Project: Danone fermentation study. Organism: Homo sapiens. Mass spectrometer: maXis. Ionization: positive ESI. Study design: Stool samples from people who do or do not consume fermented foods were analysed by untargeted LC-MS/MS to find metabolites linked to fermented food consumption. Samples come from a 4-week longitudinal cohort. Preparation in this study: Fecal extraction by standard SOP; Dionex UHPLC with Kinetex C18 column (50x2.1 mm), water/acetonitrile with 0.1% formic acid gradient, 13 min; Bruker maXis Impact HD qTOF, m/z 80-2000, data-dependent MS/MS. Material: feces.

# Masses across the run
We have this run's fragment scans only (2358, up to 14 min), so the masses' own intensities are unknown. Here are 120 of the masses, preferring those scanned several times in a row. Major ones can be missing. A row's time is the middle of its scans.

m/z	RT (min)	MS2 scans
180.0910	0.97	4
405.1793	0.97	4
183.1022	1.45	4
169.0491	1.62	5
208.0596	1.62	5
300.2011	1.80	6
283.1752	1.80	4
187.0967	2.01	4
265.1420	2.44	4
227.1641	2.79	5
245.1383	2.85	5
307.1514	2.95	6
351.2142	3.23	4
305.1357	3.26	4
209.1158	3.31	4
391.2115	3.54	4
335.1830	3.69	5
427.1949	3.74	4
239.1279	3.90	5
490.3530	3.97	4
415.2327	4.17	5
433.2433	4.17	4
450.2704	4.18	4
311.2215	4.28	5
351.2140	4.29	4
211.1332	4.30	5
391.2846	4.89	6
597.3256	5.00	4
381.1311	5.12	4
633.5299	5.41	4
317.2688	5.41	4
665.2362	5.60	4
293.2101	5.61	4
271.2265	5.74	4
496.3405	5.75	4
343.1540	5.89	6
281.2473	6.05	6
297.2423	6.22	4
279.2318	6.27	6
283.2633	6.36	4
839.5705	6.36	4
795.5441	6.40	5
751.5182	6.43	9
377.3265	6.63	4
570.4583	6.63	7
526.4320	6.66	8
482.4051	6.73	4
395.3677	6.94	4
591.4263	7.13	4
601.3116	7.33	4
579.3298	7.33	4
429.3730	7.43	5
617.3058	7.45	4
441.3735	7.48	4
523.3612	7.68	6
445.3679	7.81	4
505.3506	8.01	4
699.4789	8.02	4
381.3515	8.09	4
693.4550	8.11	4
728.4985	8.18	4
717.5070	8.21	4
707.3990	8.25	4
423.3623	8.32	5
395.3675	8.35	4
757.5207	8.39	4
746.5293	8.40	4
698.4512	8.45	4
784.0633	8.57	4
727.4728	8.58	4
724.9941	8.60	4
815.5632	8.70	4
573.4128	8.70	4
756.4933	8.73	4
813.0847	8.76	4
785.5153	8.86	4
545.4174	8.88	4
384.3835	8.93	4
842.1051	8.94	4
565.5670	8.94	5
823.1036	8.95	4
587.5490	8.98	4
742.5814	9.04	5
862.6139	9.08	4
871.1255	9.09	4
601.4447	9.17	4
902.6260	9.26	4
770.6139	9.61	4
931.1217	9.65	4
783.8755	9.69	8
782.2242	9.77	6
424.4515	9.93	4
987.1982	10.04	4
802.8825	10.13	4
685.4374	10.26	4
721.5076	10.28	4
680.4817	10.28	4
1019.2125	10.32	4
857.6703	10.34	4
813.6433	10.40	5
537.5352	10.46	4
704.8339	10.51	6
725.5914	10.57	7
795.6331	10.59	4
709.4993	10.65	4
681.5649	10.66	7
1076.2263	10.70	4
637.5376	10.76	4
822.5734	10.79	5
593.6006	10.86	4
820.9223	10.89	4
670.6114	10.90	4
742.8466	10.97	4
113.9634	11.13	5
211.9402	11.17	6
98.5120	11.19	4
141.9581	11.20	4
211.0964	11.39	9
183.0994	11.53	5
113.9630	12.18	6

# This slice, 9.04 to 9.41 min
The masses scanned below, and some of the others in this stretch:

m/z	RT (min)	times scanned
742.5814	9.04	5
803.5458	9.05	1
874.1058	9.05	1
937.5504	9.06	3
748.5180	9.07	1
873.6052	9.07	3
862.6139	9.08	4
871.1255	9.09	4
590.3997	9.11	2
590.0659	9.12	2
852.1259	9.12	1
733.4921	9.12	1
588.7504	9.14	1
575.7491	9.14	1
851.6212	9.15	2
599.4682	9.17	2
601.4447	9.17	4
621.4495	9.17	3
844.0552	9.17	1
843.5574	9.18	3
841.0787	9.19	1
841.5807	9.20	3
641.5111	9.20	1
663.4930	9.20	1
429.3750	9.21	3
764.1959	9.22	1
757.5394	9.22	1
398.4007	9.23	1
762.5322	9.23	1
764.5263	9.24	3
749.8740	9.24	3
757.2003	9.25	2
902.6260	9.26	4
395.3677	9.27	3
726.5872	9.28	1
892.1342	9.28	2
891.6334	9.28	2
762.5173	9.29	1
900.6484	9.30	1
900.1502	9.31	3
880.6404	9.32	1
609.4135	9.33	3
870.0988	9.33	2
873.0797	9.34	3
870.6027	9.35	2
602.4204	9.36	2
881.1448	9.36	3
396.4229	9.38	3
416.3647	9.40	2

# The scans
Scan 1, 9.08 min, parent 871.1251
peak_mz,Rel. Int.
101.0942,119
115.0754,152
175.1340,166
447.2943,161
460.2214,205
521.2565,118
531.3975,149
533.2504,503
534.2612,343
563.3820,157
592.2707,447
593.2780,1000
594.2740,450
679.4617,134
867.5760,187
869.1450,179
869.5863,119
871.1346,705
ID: By mass alone: 115.0754 C6H11O2+. Formula: undetermined. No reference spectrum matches.

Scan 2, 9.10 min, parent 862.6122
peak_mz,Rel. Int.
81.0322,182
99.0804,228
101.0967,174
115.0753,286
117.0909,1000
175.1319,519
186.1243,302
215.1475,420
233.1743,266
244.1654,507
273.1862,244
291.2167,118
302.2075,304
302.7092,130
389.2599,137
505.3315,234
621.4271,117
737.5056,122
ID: By mass alone: 101.0967 C6H13O+, 99.0804 C6H11O+. Formula: undetermined. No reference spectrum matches.

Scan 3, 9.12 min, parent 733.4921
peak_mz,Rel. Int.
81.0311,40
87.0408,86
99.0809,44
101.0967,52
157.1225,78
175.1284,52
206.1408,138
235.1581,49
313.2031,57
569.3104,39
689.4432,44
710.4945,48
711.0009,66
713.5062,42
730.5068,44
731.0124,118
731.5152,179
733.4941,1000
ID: By mass alone: 157.1225 C9H17O2+, 101.0967 C6H13O+, 99.0809 C6H11O+. Formula: undetermined. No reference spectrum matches.

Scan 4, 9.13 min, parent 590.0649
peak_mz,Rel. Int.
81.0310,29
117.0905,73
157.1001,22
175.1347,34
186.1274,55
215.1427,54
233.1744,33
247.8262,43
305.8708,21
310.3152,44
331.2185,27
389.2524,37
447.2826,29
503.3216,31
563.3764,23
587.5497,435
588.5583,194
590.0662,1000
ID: Likely inorganic or metal-containing ion.

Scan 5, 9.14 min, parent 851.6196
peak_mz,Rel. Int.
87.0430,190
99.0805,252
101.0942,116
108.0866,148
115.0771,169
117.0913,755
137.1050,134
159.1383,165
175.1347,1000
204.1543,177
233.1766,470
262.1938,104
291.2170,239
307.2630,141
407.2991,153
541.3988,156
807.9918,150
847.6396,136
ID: By mass alone: 159.1383 C9H19O2+, 117.0913 C6H13O2+, 99.0805 C6H11O+. Formula: undetermined. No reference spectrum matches.

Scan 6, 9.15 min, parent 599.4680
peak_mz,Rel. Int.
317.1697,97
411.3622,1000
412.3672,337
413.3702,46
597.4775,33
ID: Tentative composition C38H63O5+. This scan alone may not settle the call.

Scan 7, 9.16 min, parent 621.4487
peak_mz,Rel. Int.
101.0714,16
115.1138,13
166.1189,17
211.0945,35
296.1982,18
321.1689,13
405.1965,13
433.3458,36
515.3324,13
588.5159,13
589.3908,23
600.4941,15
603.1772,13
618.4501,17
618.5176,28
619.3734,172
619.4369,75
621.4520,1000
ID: Tentative composition C38H62NaO5+. This ion alone may not settle the call.

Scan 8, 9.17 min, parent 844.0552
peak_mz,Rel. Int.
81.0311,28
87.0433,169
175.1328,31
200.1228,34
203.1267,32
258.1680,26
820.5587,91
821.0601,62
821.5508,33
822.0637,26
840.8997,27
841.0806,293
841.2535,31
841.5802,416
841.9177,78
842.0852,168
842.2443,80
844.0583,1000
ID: By mass alone: 87.0433 C4H7O2+. Formula: undetermined. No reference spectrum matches.

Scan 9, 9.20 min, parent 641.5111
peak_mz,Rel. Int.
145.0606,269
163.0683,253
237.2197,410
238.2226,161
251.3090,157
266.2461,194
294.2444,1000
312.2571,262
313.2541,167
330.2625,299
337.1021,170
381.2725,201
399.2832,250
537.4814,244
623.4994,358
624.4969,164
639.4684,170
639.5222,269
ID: Precursor loses H2O to 623.4994. Fragments: 623.4994 C36H67N2O6+, 330.2625 C18H36NO4+, 145.0606 C5H9N2O3+. Likely formula C36H68N2O7 ([M+H]+, ion C36H69N2O7+).

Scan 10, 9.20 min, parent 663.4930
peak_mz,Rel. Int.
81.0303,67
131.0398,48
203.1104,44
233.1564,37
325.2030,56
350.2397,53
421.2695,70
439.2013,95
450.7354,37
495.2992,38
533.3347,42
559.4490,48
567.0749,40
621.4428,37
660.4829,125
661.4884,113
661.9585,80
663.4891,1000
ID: Appears at about the same time as scan 9, and the two masses fit one molecule, C36H68N2O7, as [M+H]+ there and [M+Na]+ here. That would make the ion C36H68N2NaO7+.

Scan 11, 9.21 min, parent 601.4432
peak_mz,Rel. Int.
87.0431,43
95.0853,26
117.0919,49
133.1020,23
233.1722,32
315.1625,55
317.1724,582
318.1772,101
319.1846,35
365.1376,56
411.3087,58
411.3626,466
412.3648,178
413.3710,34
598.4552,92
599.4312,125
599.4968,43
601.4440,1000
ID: Tentative composition C37H61O6+. This scan alone may not settle the call.

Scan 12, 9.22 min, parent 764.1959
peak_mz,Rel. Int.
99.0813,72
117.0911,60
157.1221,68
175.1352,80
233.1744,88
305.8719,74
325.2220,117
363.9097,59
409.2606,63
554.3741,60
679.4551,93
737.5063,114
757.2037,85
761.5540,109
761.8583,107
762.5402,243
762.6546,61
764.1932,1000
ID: By mass alone: 117.0911 C6H13O2+, 99.0813 C6H11O+. Formula: undetermined. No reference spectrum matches.

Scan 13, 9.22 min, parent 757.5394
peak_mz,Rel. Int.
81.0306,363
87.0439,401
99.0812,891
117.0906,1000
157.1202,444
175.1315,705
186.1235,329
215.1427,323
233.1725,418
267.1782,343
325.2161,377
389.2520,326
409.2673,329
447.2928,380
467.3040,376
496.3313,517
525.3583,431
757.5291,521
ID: By mass alone: 99.0812 C6H11O+, 87.0439 C4H7O2+. Formula: undetermined. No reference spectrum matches.

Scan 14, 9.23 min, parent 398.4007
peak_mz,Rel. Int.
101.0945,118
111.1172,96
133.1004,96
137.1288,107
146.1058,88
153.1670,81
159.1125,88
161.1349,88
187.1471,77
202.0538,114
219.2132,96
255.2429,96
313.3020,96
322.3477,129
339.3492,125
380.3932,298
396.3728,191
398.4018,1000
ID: By mass alone: 133.1004 C10H13+, 111.1172 C8H15+. Formula: undetermined. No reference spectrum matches.

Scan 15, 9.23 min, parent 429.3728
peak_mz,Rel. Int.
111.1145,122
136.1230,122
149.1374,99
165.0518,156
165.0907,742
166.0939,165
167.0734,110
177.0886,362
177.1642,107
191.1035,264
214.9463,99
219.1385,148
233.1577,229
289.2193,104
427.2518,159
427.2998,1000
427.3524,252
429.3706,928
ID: Assigned product ions: 219.1385 C14H19O2+, 177.1642 C13H21+, 165.0907 C10H13O2+. Tentative composition C29H49O2+.

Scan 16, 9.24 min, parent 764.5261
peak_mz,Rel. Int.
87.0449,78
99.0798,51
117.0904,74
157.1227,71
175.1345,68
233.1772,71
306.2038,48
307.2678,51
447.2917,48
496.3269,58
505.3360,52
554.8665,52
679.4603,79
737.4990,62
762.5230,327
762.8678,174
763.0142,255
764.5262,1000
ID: Tentative composition C43H75NO8P+. This scan alone may not settle the call.

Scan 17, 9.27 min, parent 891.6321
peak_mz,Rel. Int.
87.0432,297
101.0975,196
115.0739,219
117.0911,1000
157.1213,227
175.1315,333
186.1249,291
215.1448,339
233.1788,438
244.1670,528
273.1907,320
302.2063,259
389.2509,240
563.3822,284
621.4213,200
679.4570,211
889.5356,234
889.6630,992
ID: By mass alone: 117.0911 C6H13O2+, 87.0432 C4H7O2+. Formula: undetermined. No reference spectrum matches.

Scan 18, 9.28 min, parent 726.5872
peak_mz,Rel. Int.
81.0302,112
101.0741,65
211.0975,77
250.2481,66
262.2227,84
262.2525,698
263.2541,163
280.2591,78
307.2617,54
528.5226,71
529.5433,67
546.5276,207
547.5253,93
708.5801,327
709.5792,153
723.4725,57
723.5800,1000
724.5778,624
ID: Ion formula C42H80NO8+; adduct and structure open. This scan alone may not settle the call.

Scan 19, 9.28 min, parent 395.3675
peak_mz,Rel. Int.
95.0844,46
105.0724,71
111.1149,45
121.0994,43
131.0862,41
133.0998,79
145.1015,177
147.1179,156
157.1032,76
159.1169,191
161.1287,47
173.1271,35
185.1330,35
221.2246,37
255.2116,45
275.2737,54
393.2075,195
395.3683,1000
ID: Tentative composition C29H47+. This scan alone may not settle the call.

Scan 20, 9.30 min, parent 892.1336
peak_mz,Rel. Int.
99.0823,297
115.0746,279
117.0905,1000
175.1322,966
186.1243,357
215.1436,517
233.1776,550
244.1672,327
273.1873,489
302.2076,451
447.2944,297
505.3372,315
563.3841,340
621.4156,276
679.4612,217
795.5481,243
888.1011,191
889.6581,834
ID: Formula: undetermined. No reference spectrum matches.

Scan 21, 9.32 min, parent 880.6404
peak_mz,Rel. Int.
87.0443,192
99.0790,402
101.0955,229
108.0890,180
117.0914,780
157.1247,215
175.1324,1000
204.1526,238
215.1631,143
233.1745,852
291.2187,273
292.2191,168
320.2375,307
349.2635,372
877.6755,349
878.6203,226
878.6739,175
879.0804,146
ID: By mass alone: 117.0914 C6H13O2+, 87.0443 C4H7O2+. Formula: undetermined. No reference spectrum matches.

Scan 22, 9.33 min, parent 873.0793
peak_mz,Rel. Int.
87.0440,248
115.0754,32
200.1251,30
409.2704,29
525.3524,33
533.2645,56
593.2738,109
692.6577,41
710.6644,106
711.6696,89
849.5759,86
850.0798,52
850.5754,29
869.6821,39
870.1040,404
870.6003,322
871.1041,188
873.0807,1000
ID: By mass alone: 115.0754 C6H11O2+, 87.0440 C4H7O2+. Formula: undetermined. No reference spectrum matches.

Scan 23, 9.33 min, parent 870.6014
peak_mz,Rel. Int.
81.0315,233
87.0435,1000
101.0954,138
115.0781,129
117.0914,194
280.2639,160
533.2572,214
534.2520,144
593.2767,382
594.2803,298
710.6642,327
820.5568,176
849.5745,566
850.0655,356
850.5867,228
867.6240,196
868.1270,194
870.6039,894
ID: By mass alone: 117.0914 C6H13O2+, 87.0435 C4H7O2+. Formula: undetermined. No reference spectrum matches.

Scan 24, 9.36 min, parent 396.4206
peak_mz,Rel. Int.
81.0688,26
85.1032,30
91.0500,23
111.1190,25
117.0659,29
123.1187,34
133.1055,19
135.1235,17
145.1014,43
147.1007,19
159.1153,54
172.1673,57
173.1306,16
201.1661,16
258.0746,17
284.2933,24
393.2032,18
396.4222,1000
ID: Tentative composition C26H54NO+. This scan alone may not settle the call.

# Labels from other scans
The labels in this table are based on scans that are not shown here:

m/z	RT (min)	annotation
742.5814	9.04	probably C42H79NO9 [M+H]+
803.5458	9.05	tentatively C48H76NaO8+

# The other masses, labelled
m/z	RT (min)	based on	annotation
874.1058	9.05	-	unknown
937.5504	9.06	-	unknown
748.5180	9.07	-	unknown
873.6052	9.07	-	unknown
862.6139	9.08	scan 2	unknown
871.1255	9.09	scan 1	unknown
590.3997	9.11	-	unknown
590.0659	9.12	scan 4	probably an inorganic or metal-containing ion
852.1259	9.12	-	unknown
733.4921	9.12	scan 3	unknown
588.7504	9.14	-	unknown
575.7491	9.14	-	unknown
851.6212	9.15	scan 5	unknown
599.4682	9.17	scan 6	tentatively C38H63O5+
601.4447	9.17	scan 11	tentatively C37H61O6+
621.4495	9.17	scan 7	tentatively C38H62NaO5+
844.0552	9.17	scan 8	unknown
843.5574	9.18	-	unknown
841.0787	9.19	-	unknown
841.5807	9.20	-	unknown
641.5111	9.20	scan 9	probably C36H68N2O7 [M+H]+
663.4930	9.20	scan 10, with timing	probably [M+Na]+ of the molecule that gives 641.5111 (C36H68N2O7)
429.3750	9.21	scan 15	tentatively C29H49O2+
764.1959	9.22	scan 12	unknown
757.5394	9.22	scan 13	unknown
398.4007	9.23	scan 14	unknown
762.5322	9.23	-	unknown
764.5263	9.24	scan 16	tentatively C43H75NO8P+
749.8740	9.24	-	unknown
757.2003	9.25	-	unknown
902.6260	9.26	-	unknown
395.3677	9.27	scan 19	tentatively C29H47+
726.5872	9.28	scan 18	probably C42H80NO8+
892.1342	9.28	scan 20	unknown
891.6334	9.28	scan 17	unknown
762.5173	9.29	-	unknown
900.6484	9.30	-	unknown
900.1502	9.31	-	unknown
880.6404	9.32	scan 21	unknown
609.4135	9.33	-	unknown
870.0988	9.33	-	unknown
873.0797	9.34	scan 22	unknown
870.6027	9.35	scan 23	unknown
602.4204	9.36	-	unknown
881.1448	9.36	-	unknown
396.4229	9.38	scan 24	tentatively C26H54NO+
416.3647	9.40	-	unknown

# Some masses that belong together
- At 9.20 min, 2 masses probably come from one molecule, C36H68N2O7: 641.5111 [M+H]+ and 663.4930 [M+Na]+.